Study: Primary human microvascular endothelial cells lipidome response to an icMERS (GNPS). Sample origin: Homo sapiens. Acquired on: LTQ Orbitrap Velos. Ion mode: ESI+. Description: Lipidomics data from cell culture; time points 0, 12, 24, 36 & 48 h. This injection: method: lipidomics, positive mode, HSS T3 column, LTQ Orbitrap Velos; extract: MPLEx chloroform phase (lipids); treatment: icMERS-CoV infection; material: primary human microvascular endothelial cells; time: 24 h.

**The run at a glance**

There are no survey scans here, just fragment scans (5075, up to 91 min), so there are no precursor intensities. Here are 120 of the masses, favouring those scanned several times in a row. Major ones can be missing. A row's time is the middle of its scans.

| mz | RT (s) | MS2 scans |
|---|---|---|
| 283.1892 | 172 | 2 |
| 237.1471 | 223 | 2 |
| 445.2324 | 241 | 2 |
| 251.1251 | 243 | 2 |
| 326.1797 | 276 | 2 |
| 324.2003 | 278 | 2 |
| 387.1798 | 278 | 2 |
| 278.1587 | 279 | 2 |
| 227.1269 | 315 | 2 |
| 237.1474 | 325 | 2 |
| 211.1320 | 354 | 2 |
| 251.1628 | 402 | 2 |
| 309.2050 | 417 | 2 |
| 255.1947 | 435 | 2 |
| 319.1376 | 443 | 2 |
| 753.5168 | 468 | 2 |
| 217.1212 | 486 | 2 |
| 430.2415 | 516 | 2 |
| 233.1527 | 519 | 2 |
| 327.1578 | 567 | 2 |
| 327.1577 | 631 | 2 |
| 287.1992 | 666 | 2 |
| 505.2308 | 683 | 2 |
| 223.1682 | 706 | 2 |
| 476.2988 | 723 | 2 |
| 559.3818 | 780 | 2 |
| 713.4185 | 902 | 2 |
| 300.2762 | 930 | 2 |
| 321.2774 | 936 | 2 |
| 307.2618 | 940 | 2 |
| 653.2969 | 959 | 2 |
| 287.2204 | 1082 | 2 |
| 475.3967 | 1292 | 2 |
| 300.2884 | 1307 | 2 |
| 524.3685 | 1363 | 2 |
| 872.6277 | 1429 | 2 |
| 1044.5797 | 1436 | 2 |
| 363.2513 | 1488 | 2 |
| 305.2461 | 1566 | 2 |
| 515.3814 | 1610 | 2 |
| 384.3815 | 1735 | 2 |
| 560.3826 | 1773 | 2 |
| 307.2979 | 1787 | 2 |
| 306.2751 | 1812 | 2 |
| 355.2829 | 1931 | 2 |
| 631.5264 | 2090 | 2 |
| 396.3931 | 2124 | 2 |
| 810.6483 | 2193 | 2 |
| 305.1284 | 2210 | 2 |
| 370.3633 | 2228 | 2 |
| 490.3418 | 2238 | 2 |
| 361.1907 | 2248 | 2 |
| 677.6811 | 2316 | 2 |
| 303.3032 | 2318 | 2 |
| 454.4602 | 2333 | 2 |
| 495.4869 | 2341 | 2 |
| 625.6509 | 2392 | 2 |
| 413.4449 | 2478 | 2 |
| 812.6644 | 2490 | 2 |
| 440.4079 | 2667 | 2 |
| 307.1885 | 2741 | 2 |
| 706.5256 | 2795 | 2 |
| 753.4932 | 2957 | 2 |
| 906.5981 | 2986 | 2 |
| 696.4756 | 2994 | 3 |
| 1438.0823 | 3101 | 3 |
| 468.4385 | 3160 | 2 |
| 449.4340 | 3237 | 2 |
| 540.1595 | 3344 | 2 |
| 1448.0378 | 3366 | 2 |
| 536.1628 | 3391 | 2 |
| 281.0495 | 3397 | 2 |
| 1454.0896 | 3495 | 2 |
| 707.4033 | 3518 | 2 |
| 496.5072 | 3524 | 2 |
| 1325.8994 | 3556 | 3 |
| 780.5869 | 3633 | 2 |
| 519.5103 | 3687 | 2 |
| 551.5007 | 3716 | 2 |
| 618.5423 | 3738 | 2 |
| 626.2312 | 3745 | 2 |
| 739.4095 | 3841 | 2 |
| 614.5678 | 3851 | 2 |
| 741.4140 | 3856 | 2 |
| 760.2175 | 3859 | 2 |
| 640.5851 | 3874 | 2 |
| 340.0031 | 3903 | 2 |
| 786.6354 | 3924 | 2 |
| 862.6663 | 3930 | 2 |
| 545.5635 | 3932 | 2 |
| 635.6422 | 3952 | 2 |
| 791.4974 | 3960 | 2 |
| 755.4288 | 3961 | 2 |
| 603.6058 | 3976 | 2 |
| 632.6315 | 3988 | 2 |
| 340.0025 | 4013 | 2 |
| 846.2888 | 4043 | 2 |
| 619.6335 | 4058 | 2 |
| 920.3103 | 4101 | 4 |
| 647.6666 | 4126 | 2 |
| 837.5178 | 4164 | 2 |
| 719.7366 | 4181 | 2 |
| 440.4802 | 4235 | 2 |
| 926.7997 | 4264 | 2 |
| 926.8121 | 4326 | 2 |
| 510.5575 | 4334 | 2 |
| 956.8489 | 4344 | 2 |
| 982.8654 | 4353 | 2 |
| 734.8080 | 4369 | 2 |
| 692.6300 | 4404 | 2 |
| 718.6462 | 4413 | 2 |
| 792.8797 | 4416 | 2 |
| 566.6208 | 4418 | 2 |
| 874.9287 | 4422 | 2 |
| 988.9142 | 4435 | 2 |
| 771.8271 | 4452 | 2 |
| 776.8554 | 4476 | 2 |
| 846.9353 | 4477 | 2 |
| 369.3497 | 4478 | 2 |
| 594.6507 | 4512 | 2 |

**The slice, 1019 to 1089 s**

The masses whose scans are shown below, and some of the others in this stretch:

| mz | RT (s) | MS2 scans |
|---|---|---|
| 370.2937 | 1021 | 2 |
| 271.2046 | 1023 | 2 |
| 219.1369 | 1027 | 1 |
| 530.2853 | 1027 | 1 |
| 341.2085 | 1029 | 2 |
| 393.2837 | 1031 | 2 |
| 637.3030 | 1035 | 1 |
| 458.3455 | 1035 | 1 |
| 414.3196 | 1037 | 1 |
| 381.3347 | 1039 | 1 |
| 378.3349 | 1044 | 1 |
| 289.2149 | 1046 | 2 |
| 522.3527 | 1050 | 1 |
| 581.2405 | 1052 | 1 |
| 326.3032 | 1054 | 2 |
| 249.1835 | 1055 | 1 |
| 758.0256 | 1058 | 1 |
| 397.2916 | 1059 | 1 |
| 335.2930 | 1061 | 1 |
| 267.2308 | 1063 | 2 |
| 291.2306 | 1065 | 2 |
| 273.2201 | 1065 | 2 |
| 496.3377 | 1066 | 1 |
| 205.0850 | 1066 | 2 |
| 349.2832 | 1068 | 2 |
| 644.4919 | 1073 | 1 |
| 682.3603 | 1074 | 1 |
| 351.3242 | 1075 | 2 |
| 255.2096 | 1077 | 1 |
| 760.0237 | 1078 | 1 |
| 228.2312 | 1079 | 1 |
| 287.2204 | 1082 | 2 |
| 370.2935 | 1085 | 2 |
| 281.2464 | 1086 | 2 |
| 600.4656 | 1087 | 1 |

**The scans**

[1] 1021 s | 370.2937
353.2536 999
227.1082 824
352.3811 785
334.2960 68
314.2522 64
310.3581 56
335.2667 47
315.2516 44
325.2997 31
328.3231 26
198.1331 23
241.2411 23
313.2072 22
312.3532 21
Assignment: Tentative composition C21H40NO4+. Some main peaks are unassigned, so the spectrum may be mixed.

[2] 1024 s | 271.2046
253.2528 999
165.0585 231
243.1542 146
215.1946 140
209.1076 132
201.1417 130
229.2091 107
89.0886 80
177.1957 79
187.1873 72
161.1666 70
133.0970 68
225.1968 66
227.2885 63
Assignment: Ion formula C19H27O+; adduct and structure open. This scan alone may not settle the call. Some main peaks are unassigned, so the spectrum may be mixed.

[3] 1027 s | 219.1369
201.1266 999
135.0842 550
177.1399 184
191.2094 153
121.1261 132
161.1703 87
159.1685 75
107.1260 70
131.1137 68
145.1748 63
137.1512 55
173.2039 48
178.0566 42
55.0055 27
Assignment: Tentative composition C14H19O2+.

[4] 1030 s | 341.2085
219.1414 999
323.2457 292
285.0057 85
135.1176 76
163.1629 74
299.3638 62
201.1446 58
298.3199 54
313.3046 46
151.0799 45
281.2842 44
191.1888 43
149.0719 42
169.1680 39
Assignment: Ion formula C22H29O3+; adduct and structure open. This scan alone may not settle the call. Some main peaks are unassigned, so the spectrum may be mixed.

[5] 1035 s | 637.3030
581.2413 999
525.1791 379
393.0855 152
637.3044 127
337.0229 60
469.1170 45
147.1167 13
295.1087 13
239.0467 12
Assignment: Formula candidates: C29H49O15+ 0.86. Under C29H49O15+: peaks explained: 581.2413 C25H41O15+, 525.1791 C21H33O15+, 469.1170 C17H25O15+, 393.0855 C11H21O15+. Losses from the precursor: C4H8 to 581.2413.

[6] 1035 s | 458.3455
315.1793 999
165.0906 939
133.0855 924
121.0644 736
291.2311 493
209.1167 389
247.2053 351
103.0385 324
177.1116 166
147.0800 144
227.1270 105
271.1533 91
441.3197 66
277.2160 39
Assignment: [M+NH4]+ of C25H44O6; a weak lead is CCCCCCC(C)(C)c1ccc(OCCOCCOCCOCCOCCO)cc1 or something close to it. (p = 0.51). Likely class: Benzene and substituted derivatives.
Possible structures for C25H44O6 [M+NH4]+ (probability): CCCCCCC(C)(C)c1ccc(OCCOCCOCCOCCOCCO)cc1 0.39; CCCCCCCCCc1ccc(OCCOCCOCCOCCOCCO)cc1 0.16; something else 0.45
Annotated peaks: 103.0385 = C4H7O3+; 121.0644 = C8H9O+; 147.0800 = C10H11O+; 165.0906 = C10H13O2+; 209.1167 = C12H17O3+; 227.1270 = C12H19O4+; 247.2053 = C17H27O+; 271.1533 = C14H23O5+; 315.1793 = C16H27O6+; 441.3197 = C25H45O6+ (loss of NH3)

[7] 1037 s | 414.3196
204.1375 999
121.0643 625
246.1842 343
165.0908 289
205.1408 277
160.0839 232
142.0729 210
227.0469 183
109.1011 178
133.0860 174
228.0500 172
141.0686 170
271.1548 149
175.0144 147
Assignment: Ion formula C23H44NO5+; adduct and structure open. This scan alone may not settle the call. (p = 0.94).
Annotated peaks: 109.1011 = C8H13+; 121.0643 = C8H9O+; 141.0686 = C11H9+; 165.0908 = C10H13O2+; 204.1375 = C13H18NO+

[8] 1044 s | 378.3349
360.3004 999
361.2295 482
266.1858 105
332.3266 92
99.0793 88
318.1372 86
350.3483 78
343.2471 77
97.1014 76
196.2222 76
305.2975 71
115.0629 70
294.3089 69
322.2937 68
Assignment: Tentative composition C24H44NO2+. (p = 0.86).
Annotated peaks: 97.1014 = C7H13+; 99.0793 = C6H11O+; 360.3004 = C24H40O2+•

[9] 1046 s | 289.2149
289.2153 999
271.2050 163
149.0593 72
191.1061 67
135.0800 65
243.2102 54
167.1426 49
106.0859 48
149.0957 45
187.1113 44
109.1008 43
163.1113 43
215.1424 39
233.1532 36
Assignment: Ion formula C19H29O2+; adduct and structure open. (p = 0.99).
Annotated peaks: 109.1008 = C8H13+; 135.0800 = C9H11O+; 149.0593 = C9H9O2+; 149.0957 = C10H13O+; 163.1113 = C11H15O+; 167.1426 = C11H19O+; 187.1113 = C13H15O+; 191.1061 = C12H15O2+ (loss of C7H14); 215.1424 = C15H19O+ (loss of C4H10O); 233.1532 = C15H21O2+ (loss of C4H8); 243.2102 = C18H27+ (loss of CH2O2); 271.2050 = C19H27O+ (loss of H2O); 289.2153 = C19H29O2+ (precursor)

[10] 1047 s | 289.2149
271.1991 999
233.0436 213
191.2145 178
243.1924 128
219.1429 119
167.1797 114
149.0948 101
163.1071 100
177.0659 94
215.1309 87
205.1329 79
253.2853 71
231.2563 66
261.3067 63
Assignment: Likely formula C19H28O2 ([M+H]+, ion C19H29O2+). Some main peaks are unassigned, so the spectrum may be mixed.

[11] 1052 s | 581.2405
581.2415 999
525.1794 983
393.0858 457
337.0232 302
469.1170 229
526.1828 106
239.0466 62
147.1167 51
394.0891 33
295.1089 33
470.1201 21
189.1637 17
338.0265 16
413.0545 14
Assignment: Losses from the precursor: C4H8 to 525.1794. Small ions: 147.1167 C11H15+.

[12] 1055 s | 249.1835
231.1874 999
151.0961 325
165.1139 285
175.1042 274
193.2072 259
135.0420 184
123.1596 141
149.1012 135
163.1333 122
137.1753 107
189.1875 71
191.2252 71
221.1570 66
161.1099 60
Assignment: Tentative composition C16H25O2+. This scan alone may not settle the call. Some main peaks are unassigned, so the spectrum may be mixed.

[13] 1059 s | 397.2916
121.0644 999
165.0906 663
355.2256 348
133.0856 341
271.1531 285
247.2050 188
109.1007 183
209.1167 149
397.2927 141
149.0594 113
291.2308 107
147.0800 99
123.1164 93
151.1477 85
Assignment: [M+H]+ of C23H40O5; a weak lead is nonoxynol 4, CCCCCCCCCc1ccc(OCCOCCOCCOCCO)cc1 or something close to it. (p = 0.51).
Possible structures for C23H40O5 [M+H]+ (probability): nonoxynol 4, CCCCCCCCCc1ccc(OCCOCCOCCOCCO)cc1 0.08; CCCCCCC(C)(C)c1ccc(OCCOCCOCCOCCO)cc1 0.06; something else 0.86
Annotated peaks: 109.1007 = C8H13+; 121.0644 = C8H9O+; 123.1164 = C9H15+; 147.0800 = C10H11O+; 149.0594 = C9H9O2+; 151.1477 = C11H19+; 165.0906 = C10H13O2+; 209.1167 = C12H17O3+; 247.2050 = C17H27O+; 271.1531 = C14H23O5+; 291.2308 = C19H31O2+; 397.2927 = C23H41O5+ (precursor)

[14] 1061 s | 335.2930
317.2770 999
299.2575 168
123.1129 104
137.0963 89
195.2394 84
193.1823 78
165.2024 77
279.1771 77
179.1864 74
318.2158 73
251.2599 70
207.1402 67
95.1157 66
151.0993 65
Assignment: Ion formula C22H39O2+; adduct and structure open. This scan alone may not settle the call. Some main peaks are unassigned, so the spectrum may be mixed.

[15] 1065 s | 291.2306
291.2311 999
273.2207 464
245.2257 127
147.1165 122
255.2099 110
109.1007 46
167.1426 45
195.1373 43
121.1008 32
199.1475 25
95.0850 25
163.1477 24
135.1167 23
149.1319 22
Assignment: Likely formula C19H30O2 ([M+H]+, ion C19H31O2+). (p = 0.98).
Annotated peaks: 95.0850 = C7H11+; 109.1007 = C8H13+; 121.1008 = C9H13+; 135.1167 = C10H15+; 147.1165 = C11H15+; 149.1319 = C11H17+; 163.1477 = C12H19+; 167.1426 = C11H19O+; 195.1373 = C12H19O2+ (loss of C7H12); 245.2257 = C18H29+ (loss of CH2O2); 255.2099 = C19H27+ (loss of 2 H2O); 273.2207 = C19H29O+ (loss of H2O); 291.2311 = C19H31O2+ (precursor)

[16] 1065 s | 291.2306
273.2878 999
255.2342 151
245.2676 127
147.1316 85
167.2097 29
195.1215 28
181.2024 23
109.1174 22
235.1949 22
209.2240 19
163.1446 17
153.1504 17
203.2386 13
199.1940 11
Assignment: Ion formula C19H31O2+; adduct and structure open. This scan alone may not settle the call. Some main peaks are unassigned, so the spectrum may be mixed.

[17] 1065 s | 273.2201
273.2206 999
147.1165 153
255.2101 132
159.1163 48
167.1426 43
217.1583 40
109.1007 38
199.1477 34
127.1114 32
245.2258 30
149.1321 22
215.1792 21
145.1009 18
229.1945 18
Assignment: Ion formula C19H29O+; adduct and structure open. (p = 1.00).
Annotated peaks: 109.1007 = C8H13+; 127.1114 = C8H15O+; 145.1009 = C11H13+; 147.1165 = C11H15+; 149.1321 = C11H17+; 159.1163 = C12H15+; 167.1426 = C11H19O+; 199.1477 = C15H19+ (loss of C4H10O); 215.1792 = C16H23+ (loss of C3H6O); 217.1583 = C15H21O+ (loss of C4H8); 229.1945 = C17H25+ (loss of C2H4O); 245.2258 = C18H29+ (loss of CO); 255.2101 = C19H27+ (loss of H2O); 273.2206 = C19H29O+ (precursor)

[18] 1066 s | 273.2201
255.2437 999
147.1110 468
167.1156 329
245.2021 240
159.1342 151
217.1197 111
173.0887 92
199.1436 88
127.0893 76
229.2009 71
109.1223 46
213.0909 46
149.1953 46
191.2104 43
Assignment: Ion formula C19H29O+; adduct and structure open. This scan alone may not settle the call. Some main peaks are unassigned, so the spectrum may be mixed.

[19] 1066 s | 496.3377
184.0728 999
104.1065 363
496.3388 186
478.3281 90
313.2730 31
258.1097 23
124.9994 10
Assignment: Lipid: LPC 16:0 (C24H50NO7P, [M+H]+). Branching and the place of the chain on the backbone are not determined.
Annotated peaks: 104.1065 = C5H14NO+; 184.0728 = C5H15NO4P+; 478.3281 = C24H49NO6P+ (loss of H2O); 496.3388 = C24H51NO7P+ (precursor)

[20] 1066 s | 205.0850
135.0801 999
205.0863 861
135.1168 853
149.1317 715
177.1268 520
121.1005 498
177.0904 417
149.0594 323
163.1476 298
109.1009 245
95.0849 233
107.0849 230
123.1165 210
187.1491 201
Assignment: Ion formula C12H13O3+; adduct and structure open.

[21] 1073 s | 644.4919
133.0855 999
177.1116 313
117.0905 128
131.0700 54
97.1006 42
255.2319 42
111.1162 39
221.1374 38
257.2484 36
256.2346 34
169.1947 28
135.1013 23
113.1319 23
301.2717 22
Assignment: [M+NH4]+ of C32H66O11; a weak lead is CCCCCCCCCCCCOCCOCCOCCOCCOCCOCCOCCOCCOCCOCCO or something close to it. (p = 0.70). Likely class: Organooxygen compounds.
Annotated peaks: 97.1006 = C7H13+; 117.0905 = C6H13O2+; 131.0700 = C6H11O3+; 133.0855 = C6H13O3+; 177.1116 = C8H17O4+; 255.2319 = C16H31O2+

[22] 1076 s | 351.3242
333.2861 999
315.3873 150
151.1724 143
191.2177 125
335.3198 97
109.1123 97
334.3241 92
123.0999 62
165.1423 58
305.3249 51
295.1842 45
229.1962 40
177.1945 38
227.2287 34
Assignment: Tentative composition C23H43O2+. This scan alone may not settle the call. Some main peaks are unassigned, so the spectrum may be mixed.

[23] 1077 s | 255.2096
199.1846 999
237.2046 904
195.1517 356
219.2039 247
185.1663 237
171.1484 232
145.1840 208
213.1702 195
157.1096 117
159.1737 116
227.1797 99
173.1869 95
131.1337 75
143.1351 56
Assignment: Tentative composition C19H27+. Another ion of the same compound would help confirm this. Some main peaks are unassigned, so the spectrum may be mixed.

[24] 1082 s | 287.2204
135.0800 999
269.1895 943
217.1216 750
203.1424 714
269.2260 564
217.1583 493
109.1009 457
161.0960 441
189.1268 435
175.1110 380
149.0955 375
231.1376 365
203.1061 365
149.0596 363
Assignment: Tentative composition C16H31O4+. This scan alone may not settle the call.

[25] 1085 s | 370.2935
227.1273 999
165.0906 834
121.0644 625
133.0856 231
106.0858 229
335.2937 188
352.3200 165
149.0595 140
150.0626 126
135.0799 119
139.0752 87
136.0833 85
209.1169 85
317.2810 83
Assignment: Ion formula C21H40NO4+; adduct and structure open. (p = 0.97).
Annotated peaks: 121.0644 = C8H9O+; 135.0799 = C9H11O+; 139.0752 = C8H11O2+; 149.0595 = C9H9O2+; 165.0906 = C10H13O2+; 227.1273 = C12H19O4+

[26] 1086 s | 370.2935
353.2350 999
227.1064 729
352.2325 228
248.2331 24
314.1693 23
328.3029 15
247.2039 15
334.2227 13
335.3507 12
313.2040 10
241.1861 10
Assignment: Ion formula C21H40NO4+; adduct and structure open. This scan alone may not settle the call. Some main peaks are unassigned, so the spectrum may be mixed.

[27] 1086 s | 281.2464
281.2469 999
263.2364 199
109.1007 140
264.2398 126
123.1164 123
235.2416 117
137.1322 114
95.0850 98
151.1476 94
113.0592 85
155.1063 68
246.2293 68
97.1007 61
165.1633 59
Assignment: Ion formula C18H33O2+; adduct and structure open. (p = 1.00).
Annotated peaks: 95.0850 = C7H11+; 97.1007 = C7H13+; 109.1007 = C8H13+; 113.0592 = C6H9O2+; 123.1164 = C9H15+; 137.1322 = C10H17+; 151.1476 = C11H19+; 155.1063 = C9H15O2+; 165.1633 = C12H21+; 235.2416 = C17H31+ (loss of CH2O2); 263.2364 = C18H31O+ (loss of H2O); 281.2469 = C18H33O2+ (precursor)

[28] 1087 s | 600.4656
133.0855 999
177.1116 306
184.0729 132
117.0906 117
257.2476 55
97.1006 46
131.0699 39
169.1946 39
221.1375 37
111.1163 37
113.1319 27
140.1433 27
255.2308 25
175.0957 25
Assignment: Likely Polidocanol, CCCCCCCCCCCCOCCOCCOCCOCCOCCOCCOCCOCCOCCO or a close isomer (C30H62O10, [M+NH4]+). (p = 0.89). Likely class: Organooxygen compounds.
Annotated peaks: 97.1006 = C7H13+; 117.0906 = C6H13O2+; 133.0855 = C6H13O3+; 177.1116 = C8H17O4+; 257.2476 = C16H33O2+

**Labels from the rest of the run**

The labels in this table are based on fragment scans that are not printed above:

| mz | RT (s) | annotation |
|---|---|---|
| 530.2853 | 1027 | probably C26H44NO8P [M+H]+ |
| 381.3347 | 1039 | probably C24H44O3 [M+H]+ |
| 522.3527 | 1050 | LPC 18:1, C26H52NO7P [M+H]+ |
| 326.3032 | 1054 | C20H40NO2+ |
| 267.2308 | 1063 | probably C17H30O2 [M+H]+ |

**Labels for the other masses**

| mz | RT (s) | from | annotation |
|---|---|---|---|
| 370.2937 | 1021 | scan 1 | tentatively C21H40NO4+ (the spectrum may be mixed) |
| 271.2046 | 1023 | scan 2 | probably C19H27O+ (the spectrum may be mixed) |
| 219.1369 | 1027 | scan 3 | tentatively C14H19O2+ |
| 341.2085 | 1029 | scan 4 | probably C22H29O3+ (the spectrum may be mixed) |
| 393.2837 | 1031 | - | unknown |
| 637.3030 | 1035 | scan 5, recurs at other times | unknown (perhaps background, or a peak's tail) |
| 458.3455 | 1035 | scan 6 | tentatively CCCCCCC(C)(C)c1ccc(OCCOCCOCCOCCOCCO)cc1 or an isomer, C25H44O6 [M+NH4]+, usually a lab contaminant |
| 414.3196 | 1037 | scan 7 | probably C23H44NO5+ |
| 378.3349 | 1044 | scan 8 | tentatively C24H44NO2+ |
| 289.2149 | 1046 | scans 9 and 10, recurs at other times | probably C19H28O2 [M+H]+ (the spectrum may be mixed) (perhaps background, or a peak's tail) |
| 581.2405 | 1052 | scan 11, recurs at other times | unknown (perhaps background, or a peak's tail) |
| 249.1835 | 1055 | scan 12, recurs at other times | tentatively C16H25O2+ (the spectrum may be mixed) (perhaps background, or a peak's tail) |
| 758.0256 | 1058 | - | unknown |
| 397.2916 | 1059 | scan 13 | tentatively nonoxynol 4 or an isomer, C23H40O5 [M+H]+, usually a lab contaminant |
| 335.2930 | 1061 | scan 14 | probably C22H39O2+ (the spectrum may be mixed) |
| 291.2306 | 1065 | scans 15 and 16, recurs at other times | probably C19H30O2 [M+H]+ (perhaps background, or a peak's tail) |
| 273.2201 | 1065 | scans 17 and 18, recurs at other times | C19H29O+ (perhaps background, or a peak's tail) |
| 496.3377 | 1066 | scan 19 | LPC 16:0, C24H50NO7P [M+H]+ |
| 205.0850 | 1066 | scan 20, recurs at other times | probably C12H13O3+ (perhaps background, or a peak's tail) |
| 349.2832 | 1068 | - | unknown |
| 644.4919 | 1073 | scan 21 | tentatively CCCCCCCCCCCCOCCOCCOCCOCCOCCOCCOCCOCCOCCOCCO or an isomer, C32H66O11 [M+NH4]+, usually a lab contaminant |
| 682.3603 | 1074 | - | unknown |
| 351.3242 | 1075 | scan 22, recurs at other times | tentatively C23H43O2+ (the spectrum may be mixed) (perhaps background, or a peak's tail) |
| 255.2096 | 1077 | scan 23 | tentatively C19H27+ (the spectrum may be mixed) |
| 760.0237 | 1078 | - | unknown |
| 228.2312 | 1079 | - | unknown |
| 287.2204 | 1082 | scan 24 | tentatively C16H31O4+ |
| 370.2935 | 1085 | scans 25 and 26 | C21H40NO4+ |
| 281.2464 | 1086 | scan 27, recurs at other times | C18H33O2+ (perhaps background, or a peak's tail) |
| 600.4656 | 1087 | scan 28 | likely Polidocanol or an isomer, C30H62O10 [M+NH4]+, usually a lab contaminant |